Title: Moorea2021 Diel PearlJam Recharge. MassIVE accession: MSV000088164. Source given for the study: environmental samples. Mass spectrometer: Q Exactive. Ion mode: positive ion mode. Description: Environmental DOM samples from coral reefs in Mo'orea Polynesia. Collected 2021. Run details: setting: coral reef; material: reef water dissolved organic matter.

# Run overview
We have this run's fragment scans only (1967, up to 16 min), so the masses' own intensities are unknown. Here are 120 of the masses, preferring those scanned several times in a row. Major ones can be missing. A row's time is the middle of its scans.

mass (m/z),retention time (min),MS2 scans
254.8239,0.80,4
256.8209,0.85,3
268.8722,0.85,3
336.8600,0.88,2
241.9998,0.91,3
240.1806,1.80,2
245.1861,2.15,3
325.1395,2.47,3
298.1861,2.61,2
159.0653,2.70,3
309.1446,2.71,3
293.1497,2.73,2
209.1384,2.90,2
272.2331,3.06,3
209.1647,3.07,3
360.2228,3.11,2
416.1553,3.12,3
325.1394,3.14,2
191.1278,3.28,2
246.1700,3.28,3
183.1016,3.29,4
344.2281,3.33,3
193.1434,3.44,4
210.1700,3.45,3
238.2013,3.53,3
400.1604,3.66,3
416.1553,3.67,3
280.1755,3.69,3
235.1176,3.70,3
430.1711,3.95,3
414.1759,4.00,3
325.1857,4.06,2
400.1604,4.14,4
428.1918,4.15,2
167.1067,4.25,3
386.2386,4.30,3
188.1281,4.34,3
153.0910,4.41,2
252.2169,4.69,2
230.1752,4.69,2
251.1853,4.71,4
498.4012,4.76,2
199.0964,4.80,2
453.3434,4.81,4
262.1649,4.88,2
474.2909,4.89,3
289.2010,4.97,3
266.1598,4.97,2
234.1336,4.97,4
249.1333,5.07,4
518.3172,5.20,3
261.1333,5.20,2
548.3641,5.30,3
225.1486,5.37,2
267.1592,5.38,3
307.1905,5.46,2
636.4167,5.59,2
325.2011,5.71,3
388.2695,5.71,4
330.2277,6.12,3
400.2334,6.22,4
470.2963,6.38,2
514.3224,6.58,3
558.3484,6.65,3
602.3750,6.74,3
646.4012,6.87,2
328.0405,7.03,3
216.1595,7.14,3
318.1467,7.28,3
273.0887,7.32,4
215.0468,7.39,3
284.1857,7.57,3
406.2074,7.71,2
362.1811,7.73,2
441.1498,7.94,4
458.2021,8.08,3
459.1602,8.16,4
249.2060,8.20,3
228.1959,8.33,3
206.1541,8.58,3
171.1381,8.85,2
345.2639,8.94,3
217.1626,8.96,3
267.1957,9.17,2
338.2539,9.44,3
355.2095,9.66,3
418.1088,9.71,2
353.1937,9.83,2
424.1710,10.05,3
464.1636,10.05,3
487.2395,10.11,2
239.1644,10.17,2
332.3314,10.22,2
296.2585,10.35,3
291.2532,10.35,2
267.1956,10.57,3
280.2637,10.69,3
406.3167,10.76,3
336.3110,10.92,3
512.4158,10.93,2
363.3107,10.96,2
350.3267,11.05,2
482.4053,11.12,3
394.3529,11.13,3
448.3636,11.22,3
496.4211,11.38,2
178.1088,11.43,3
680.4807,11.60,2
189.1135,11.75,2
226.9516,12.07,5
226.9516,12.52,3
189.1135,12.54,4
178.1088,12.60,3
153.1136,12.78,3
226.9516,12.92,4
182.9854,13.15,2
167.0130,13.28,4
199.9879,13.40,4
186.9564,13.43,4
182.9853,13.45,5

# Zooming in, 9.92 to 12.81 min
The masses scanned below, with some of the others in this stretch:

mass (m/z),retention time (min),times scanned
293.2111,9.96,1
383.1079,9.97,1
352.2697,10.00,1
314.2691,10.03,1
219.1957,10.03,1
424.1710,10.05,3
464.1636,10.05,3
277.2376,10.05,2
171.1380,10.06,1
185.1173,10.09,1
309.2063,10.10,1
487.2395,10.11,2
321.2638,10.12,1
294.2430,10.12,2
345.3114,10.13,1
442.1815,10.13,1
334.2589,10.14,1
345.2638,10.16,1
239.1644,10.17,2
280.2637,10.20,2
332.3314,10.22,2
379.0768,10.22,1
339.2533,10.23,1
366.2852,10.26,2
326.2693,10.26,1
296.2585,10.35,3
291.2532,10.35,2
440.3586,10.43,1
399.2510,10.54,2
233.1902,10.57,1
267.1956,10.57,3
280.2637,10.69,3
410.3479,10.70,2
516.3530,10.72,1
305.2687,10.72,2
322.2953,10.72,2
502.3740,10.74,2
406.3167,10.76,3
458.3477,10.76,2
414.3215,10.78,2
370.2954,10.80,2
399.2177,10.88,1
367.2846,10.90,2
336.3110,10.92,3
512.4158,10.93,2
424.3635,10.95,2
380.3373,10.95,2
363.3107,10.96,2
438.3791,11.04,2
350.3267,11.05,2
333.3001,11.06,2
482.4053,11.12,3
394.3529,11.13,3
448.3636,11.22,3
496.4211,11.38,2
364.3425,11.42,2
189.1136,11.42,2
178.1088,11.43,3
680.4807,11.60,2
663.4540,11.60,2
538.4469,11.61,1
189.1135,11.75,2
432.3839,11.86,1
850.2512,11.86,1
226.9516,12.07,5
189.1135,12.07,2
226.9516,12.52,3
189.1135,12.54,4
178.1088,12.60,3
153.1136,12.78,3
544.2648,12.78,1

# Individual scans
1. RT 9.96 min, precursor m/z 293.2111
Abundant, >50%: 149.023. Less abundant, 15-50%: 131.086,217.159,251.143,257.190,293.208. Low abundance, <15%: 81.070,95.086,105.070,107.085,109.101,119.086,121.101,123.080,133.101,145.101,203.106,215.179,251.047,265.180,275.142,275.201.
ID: Likely formula C18H28O3 ([M+H]+, ion C18H29O3+).

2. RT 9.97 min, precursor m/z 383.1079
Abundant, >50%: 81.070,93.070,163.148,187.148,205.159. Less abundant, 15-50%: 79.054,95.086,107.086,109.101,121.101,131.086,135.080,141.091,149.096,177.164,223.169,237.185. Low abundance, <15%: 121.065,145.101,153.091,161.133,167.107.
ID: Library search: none. Formula candidates: C18H24O5PS+, score 0.78. If right, neutral C18H23O5PS, [M+H]+. Under C18H24O5PS+: peaks explained: 205.159 C14H21O+, 187.148 C14H19+, 177.164 C13H21+, 167.107 C10H15O2+, 163.148 C12H19+, 161.133 C12H17+, 153.091 C9H13O2+, 149.096 C10H13O+, 145.101 C11H13+, 141.091 C8H13O2+, 135.080 C9H11O+, 131.086 C10H11+, 121.101 C9H13+, 121.065 C8H9O+, 109.101 C8H13+, 107.086 C8H11+, 95.086 C7H11+, 93.070 C7H9+, 81.070 C6H9+, 79.054 C6H7+.

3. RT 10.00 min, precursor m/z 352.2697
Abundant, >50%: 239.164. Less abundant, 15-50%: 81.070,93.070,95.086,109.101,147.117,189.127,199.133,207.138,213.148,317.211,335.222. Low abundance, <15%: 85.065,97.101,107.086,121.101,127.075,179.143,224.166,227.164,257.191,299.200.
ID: Best ion formula, uncertain: C17H38NO6+. Another ion of the same compound would help confirm this.
Assigned peaks:
81.070 C6H9+
85.065 C5H9O+
93.070 C7H9+
95.086 C7H11+
97.101 C7H13+
107.086 C8H11+
109.101 C8H13+
121.101 C9H13+
127.075 C7H11O2+
147.117 C11H15+
179.143 C12H19O+
189.127 C13H17O+
239.164 C14H23O3+

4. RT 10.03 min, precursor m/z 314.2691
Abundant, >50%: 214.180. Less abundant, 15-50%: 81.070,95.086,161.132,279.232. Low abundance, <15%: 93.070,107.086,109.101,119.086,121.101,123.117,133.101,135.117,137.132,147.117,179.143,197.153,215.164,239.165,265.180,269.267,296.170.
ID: Composition C18H36NO3+; not identified further.
Assigned peaks:
81.070 C6H9+
93.070 C7H9+
95.086 C7H11+
107.086 C8H11+
109.101 C8H13+
119.086 C9H11+
121.101 C9H13+
123.117 C9H15+
133.101 C10H13+
135.117 C10H15+
137.132 C10H17+
147.117 C11H15+
161.132 C12H17+
197.153 C12H21O2+
214.180 C12H24NO2+
215.164 C12H23O3+ (loss of C6H13N)
279.232 C18H31O2+ (loss of H2O + NH3)

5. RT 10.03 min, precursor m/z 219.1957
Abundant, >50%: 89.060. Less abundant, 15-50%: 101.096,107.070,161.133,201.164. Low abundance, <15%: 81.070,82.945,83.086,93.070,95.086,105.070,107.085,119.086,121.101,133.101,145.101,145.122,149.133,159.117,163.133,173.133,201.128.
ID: Tentatively 1-[2-(2-butoxyethoxy)ethoxy]butane, CCCCOCCOCCOCCCC or a related isomer (C12H26O3, [M+H]+). Class: Organooxygen compounds.
Assigned peaks:
83.086 C6H11+
101.096 C6H13O+
107.070 C4H11O3+
107.085 C8H11+
121.101 C9H13+
145.122 C8H17O2+ (loss of C4H10O)
163.133 C8H19O3+ (loss of C4H8)

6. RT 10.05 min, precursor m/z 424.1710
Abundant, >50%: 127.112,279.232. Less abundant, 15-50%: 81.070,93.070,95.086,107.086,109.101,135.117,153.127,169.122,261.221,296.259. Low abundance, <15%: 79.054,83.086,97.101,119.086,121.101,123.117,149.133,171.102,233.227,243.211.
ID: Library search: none. Formula: undetermined. Small ions: 171.102 C9H15O3+, 169.122 C10H17O2+, 153.127 C10H17O+, 149.133 C11H17+, 135.117 C10H15+, 127.112 C8H15O+, 123.117 C9H15+, 121.101 C9H13+, 119.086 C9H11+, 109.101 C8H13+, 107.086 C8H11+, 97.101 C7H13+, 95.086 C7H11+, 93.070 C7H9+, 83.086 C6H11+, 81.070 C6H9+, 79.054 C6H7+.

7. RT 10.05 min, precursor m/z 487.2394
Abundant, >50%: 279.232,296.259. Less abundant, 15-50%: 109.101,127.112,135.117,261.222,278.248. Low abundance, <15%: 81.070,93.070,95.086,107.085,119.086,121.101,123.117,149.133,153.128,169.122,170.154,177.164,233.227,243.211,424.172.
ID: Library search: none. Formula candidates: C21H35N4O9+, score 0.09. Small ions: 170.154 C10H20NO+, 169.122 C10H17O2+, 153.128 C10H17O+, 135.117 C10H15+, 127.112 C8H15O+, 123.117 C9H15+, 121.101 C9H13+, 119.086 C9H11+, 109.101 C8H13+, 107.085 C8H11+, 95.086 C7H11+, 93.070 C7H9+, 81.070 C6H9+.

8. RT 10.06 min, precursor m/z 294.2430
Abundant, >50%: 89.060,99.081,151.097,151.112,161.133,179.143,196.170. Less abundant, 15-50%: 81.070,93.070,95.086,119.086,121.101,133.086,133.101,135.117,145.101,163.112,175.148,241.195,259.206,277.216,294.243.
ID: Composition C18H32NO2+; not identified further.
Assigned peaks:
81.070 C6H9+
93.070 C7H9+
95.086 C7H11+
99.081 C6H11O+
119.086 C9H11+
121.101 C9H13+
133.101 C10H13+
135.117 C10H15+
145.101 C11H13+
151.112 C10H15O+
161.133 C12H17+
163.112 C11H15O+
175.148 C13H19+
179.143 C12H19O+
196.170 C12H22NO+ (loss of C6H10O)
241.195 C18H25+ (loss of 2 H2O + NH3)
259.206 C18H27O+ (loss of H2O + NH3)
277.216 C18H29O2+ (loss of NH3)
294.243 precursor

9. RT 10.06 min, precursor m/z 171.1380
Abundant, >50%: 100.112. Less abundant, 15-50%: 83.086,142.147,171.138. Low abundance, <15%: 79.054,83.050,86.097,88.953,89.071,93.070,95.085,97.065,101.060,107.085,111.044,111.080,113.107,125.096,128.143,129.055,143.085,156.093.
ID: Composition C10H19O2+; not identified further. Possibly formed in the source. Some main peaks are unassigned, so the spectrum may be mixed.

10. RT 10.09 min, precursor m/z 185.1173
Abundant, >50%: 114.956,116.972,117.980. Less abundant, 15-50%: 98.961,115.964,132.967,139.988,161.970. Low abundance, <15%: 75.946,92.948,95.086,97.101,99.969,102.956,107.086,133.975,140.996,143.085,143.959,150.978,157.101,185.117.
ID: Best ion formula, uncertain: C10H17O3+. This scan alone may not settle the call. Some main peaks are unassigned, so the spectrum may be mixed.

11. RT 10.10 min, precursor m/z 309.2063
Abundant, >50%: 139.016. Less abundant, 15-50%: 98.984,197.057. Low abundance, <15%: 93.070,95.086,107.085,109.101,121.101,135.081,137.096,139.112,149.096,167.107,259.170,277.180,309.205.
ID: Composition C18H29O4+; not identified further. This scan alone may not settle the call. Some main peaks are unassigned, so the spectrum may be mixed.

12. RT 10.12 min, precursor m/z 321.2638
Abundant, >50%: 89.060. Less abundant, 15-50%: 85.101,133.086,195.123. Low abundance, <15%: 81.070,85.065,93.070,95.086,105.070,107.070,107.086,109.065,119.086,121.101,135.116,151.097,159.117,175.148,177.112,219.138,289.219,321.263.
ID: Tentatively 2-[2-[2-(2-nonoxyethoxy)ethoxy]ethoxy]ethanol, CCCCCCCCCOCCOCCOCCOCCO or a related isomer (C17H36O5, [M+H]+). Class: Organooxygen compounds.
Ranked candidates for C17H36O5 [M+H]+:
0.20 2-[2-[2-(2-nonoxyethoxy)ethoxy]ethoxy]ethanol, CCCCCCCCCOCCOCCOCCOCCO
0.80 none of these
Assigned peaks:
81.070 C6H9+
85.065 C5H9O+
85.101 C6H13+
93.070 C7H9+
95.086 C7H11+
105.070 C8H9+
107.070 C4H11O3+
107.086 C8H11+
109.065 C7H9O+
119.086 C9H11+
121.101 C9H13+
135.116 C10H15+
151.097 C6H15O4+
159.117 C12H15+
175.148 C13H19+
195.123 C8H19O5+
321.263 precursor

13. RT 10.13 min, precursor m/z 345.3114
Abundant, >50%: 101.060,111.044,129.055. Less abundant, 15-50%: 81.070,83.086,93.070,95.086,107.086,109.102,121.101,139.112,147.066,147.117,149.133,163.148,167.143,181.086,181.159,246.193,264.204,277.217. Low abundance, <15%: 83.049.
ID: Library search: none. Formula: undetermined. Small ions: 167.143 C11H19O+, 139.112 C9H15O+, 129.055 C6H9O3+, 121.101 C9H13+, 111.044 C6H7O2+, 109.102 C8H13+, 107.086 C8H11+, 101.060 C5H9O2+, 95.086 C7H11+, 93.070 C7H9+, 83.086 C6H11+, 83.049 C5H7O+, 81.070 C6H9+.

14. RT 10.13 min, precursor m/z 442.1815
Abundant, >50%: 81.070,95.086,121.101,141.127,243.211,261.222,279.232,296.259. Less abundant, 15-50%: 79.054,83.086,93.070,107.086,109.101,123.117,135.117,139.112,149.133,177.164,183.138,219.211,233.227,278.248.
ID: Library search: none. Formula candidates: C21H33NO5PS+, score 0.12; C15H34NNaO10P+, score 0.09. Small ions: 149.133 C11H17+, 141.127 C9H17O+, 139.112 C9H15O+, 135.117 C10H15+, 123.117 C9H15+, 121.101 C9H13+, 109.101 C8H13+, 107.086 C8H11+, 95.086 C7H11+, 93.070 C7H9+, 83.086 C6H11+, 81.070 C6H9+, 79.054 C6H7+.

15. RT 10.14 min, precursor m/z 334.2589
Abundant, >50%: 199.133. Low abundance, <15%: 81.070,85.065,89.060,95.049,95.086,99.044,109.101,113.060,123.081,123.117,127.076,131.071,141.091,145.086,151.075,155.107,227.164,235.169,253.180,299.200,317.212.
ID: Likely formula C17H32O5 ([M+NH4]+, ion C17H36NO5+). Some main peaks are unassigned, so the spectrum may be mixed.

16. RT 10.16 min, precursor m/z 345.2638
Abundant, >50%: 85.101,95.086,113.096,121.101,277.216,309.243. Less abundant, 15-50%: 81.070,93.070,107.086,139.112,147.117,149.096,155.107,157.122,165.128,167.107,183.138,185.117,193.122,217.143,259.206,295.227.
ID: Tentatively the lipid FA 18:1;O3 methyl ester (C19H36O5, [M+H]+).
Assigned peaks:
81.070 C6H9+
85.101 C6H13+
93.070 C7H9+
95.086 C7H11+
107.086 C8H11+
113.096 C7H13O+
121.101 C9H13+
139.112 C9H15O+
147.117 C11H15+
149.096 C10H13O+
155.107 C9H15O2+
157.122 C9H17O2+
165.128 C11H17O+
167.107 C10H15O2+
183.138 C11H19O2+
185.117 C10H17O3+
217.143 C11H21O4+
259.206 C18H27O+
277.216 C18H29O2+
295.227 C18H31O3+
309.243 C19H33O3+ (loss of 2 H2O)

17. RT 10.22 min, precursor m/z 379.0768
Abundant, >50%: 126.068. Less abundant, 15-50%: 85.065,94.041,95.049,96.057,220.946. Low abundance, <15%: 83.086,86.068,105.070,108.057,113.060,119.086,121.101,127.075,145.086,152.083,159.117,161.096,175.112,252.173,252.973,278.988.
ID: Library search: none. Formula candidates: C19H20ClO4S+, score 0.24. Small ions: 159.117 C12H15+, 145.086 C7H13O3+, 127.075 C7H11O2+, 121.101 C9H13+, 119.086 C9H11+, 113.060 C6H9O2+, 105.070 C8H9+, 95.049 C6H7O+, 85.065 C5H9O+, 83.086 C6H11+.

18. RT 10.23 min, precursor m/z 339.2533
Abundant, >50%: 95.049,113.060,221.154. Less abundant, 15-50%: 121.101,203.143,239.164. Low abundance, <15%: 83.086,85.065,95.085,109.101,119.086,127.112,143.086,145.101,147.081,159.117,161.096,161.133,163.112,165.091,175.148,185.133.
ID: Likely formula C20H34O4 ([M+H]+, ion C20H35O4+).
Assigned peaks:
95.049 C6H7O+
109.101 C8H13+
113.060 C6H9O2+
119.086 C9H11+
121.101 C9H13+
145.101 C11H13+
161.133 C12H17+
163.112 C11H15O+
185.133 C14H17+
221.154 C14H21O2+
239.164 C14H23O3+

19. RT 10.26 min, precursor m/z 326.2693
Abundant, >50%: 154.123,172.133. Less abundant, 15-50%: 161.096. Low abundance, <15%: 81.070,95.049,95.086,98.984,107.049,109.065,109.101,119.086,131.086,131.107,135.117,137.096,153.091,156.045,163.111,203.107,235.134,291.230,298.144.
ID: Likely formula C19H35NO3 ([M+H]+, ion C19H36NO3+). Class: Carboxylic acids and derivatives.
Ranked candidates for C19H35NO3 [M+H]+:
0.37 2-[1-[(decanoylamino)methyl]cyclohexyl]acetic acid, CCCCCCCCCC(=O)NCC1(CC(=O)O)CCCCC1
0.63 none of these
Assigned peaks:
81.070 C6H9+
95.086 C7H11+
107.049 C7H7O+
109.101 C8H13+
119.086 C9H11+
131.086 C10H11+
131.107 C7H15O2+
137.096 C9H13O+
154.123 C9H16NO+
161.096 C11H13O+
172.133 C9H18NO2+

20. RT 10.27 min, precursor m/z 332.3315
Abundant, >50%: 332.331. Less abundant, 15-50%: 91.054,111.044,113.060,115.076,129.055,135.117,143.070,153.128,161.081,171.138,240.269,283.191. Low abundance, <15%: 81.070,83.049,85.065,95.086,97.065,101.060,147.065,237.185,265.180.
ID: Composition C23H42N+; not identified further. This scan alone may not settle the call. Some main peaks are unassigned, so the spectrum may be mixed.

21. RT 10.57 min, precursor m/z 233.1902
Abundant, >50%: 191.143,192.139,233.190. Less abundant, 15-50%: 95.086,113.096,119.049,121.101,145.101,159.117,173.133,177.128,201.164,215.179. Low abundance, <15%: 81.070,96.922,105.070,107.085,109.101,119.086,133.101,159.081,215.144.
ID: Composition C16H25O+; not identified further.
Assigned peaks:
81.070 C6H9+
95.086 C7H11+
105.070 C8H9+
107.085 C8H11+
109.101 C8H13+
113.096 C7H13O+
119.049 C8H7O+
119.086 C9H11+
121.101 C9H13+
133.101 C10H13+
145.101 C11H13+ (loss of C5H12O)
159.117 C12H15+ (loss of C4H10O)
173.133 C13H17+ (loss of C3H8O)
177.128 C12H17O+ (loss of C4H8)
191.143 C13H19O+ (loss of C3H6)
201.164 C15H21+ (loss of CH4O)
215.179 C16H23+ (loss of H2O)
233.190 precursor

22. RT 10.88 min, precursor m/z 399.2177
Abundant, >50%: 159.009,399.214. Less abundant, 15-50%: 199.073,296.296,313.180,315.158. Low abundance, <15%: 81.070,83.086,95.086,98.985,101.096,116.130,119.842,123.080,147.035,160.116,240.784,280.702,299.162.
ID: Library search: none. Formula: undetermined. Small ions: 123.080 C8H11O+, 101.096 C6H13O+, 95.086 C7H11+, 83.086 C6H11+, 81.070 C6H9+.

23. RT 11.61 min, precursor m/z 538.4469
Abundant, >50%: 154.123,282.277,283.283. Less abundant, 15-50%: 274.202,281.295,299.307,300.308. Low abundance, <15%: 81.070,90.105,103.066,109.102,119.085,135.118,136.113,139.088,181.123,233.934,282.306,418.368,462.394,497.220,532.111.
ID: Composition C32H60NO5+; not identified further. This scan alone may not settle the call.

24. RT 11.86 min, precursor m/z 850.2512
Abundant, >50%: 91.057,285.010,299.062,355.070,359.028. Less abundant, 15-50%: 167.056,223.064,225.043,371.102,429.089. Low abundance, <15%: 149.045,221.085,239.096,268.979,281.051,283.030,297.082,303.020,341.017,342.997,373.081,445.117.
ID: Likely siloxane background ion.

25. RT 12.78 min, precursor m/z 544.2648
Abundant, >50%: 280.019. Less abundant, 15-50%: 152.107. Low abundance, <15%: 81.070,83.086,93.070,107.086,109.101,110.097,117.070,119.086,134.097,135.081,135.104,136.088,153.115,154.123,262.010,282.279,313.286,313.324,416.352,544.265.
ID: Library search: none. Formula: undetermined. Small ions: 154.123 C9H16NO+, 152.107 C9H14NO+, 135.081 C9H11O+, 134.097 C9H12N+, 117.070 C9H9+, 93.070 C7H9+.

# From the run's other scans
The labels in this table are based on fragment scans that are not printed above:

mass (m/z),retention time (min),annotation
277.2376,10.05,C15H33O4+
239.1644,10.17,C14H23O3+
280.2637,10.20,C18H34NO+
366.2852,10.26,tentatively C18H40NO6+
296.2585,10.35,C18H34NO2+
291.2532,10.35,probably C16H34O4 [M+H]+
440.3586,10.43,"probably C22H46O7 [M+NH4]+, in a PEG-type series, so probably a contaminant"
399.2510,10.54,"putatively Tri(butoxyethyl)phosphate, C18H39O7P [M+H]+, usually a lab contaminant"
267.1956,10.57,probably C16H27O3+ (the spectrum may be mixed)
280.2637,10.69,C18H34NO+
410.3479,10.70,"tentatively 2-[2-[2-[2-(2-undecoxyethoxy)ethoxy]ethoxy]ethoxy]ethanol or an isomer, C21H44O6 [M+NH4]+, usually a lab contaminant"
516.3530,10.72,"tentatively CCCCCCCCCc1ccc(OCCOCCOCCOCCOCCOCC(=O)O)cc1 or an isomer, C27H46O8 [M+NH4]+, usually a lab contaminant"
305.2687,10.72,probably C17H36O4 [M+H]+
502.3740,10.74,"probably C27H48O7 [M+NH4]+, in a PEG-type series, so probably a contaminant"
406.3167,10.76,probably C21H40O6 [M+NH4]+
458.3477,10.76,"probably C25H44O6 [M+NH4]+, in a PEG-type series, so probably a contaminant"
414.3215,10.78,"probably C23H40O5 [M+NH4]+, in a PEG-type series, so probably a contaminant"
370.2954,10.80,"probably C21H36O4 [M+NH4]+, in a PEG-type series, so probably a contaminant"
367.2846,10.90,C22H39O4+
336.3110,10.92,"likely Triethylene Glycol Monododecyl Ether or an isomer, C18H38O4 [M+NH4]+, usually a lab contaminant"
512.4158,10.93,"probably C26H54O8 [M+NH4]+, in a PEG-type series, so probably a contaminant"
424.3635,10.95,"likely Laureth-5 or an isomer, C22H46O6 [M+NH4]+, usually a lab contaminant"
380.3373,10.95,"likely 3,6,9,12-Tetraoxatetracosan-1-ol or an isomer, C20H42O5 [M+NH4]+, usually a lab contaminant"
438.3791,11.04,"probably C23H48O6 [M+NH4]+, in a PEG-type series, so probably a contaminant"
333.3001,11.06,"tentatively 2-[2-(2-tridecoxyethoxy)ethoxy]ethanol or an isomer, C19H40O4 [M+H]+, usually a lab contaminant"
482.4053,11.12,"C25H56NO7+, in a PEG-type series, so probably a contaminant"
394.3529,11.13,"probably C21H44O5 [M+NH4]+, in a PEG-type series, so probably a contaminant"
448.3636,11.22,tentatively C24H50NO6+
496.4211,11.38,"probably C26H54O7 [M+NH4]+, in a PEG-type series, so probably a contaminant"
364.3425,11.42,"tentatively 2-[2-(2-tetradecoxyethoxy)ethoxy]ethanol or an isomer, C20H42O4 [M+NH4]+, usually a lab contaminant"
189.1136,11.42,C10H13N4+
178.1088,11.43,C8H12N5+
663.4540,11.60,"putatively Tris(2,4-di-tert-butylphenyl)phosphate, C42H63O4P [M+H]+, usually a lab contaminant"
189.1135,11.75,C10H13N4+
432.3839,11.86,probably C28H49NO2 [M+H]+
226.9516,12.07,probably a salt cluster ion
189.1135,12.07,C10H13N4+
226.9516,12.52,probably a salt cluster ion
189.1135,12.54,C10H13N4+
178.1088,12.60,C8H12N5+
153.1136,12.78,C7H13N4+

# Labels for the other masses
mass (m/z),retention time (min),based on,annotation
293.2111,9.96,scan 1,probably C18H28O3 [M+H]+
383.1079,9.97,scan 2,not assigned
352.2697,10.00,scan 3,tentatively C17H38NO6+
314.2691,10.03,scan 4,C18H36NO3+
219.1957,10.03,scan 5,"tentatively 1-[2-(2-butoxyethoxy)ethoxy]butane or an isomer, C12H26O3 [M+H]+, usually a lab contaminant"
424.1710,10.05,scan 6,not assigned
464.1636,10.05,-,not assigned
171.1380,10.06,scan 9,probably C10H19O2+ (the spectrum may be mixed)
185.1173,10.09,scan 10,tentatively C10H17O3+ (the spectrum may be mixed)
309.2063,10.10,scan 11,probably C18H29O4+ (the spectrum may be mixed)
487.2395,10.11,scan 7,not assigned
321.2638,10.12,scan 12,"tentatively 2-[2-[2-(2-nonoxyethoxy)ethoxy]ethoxy]ethanol or an isomer, C17H36O5 [M+H]+, usually a lab contaminant"
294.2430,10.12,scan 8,C18H32NO2+
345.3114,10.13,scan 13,not assigned
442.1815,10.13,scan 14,not assigned
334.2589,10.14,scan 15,probably C17H32O5 [M+NH4]+ (the spectrum may be mixed)
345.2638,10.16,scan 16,"tentatively FA 18:1;O3 methyl ester, C19H36O5 [M+H]+"
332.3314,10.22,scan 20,probably C23H42N+ (the spectrum may be mixed)
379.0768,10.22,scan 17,not assigned
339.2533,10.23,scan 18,probably C20H34O4 [M+H]+
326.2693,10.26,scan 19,probably C19H35NO3 [M+H]+
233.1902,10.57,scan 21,C16H25O+
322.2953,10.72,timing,probably [M+NH4]+ of the molecule that gives 305.2687 (C17H36O4)
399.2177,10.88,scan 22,not assigned
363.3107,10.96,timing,"probably [M+H]+ of the molecule that gives 380.3373 (likely 3,6,9,12-Tetraoxatetracosan-1-ol or an isomer), usually a lab contaminant"
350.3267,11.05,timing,"probably [M+NH4]+ of the molecule that gives 333.3001 (tentatively 2-[2-(2-tridecoxyethoxy)ethoxy]ethanol or an isomer), usually a lab contaminant"
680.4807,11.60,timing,"probably [M+NH4]+ of the molecule that gives 663.4540 (putatively Tris(2,4-di-tert-butylphenyl)phosphate), usually a lab contaminant"
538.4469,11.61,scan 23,probably C32H60NO5+
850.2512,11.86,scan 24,probably a siloxane background ion
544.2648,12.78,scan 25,not assigned

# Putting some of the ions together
- At 10.72 min, 2 masses probably come from one molecule, C17H36O4: 305.2687 [M+H]+ and 322.2953 [M+NH4]+.
- At 10.95 min, 2 masses probably come from one molecule, likely 3,6,9,12-Tetraoxatetracosan-1-ol or an isomer (C20H42O5), usually a lab contaminant: 380.3373 [M+NH4]+ and 363.3107 [M+H]+.
- At 11.06 min, 2 masses probably come from one molecule, tentatively 2-[2-(2-tridecoxyethoxy)ethoxy]ethanol or an isomer (C19H40O4), usually a lab contaminant: 333.3001 [M+H]+ and 350.3267 [M+NH4]+.
- At 11.60 min, 2 masses probably come from one molecule, putatively Tris(2,4-di-tert-butylphenyl)phosphate (C42H63O4P), usually a lab contaminant: 663.4540 [M+H]+ and 680.4807 [M+NH4]+.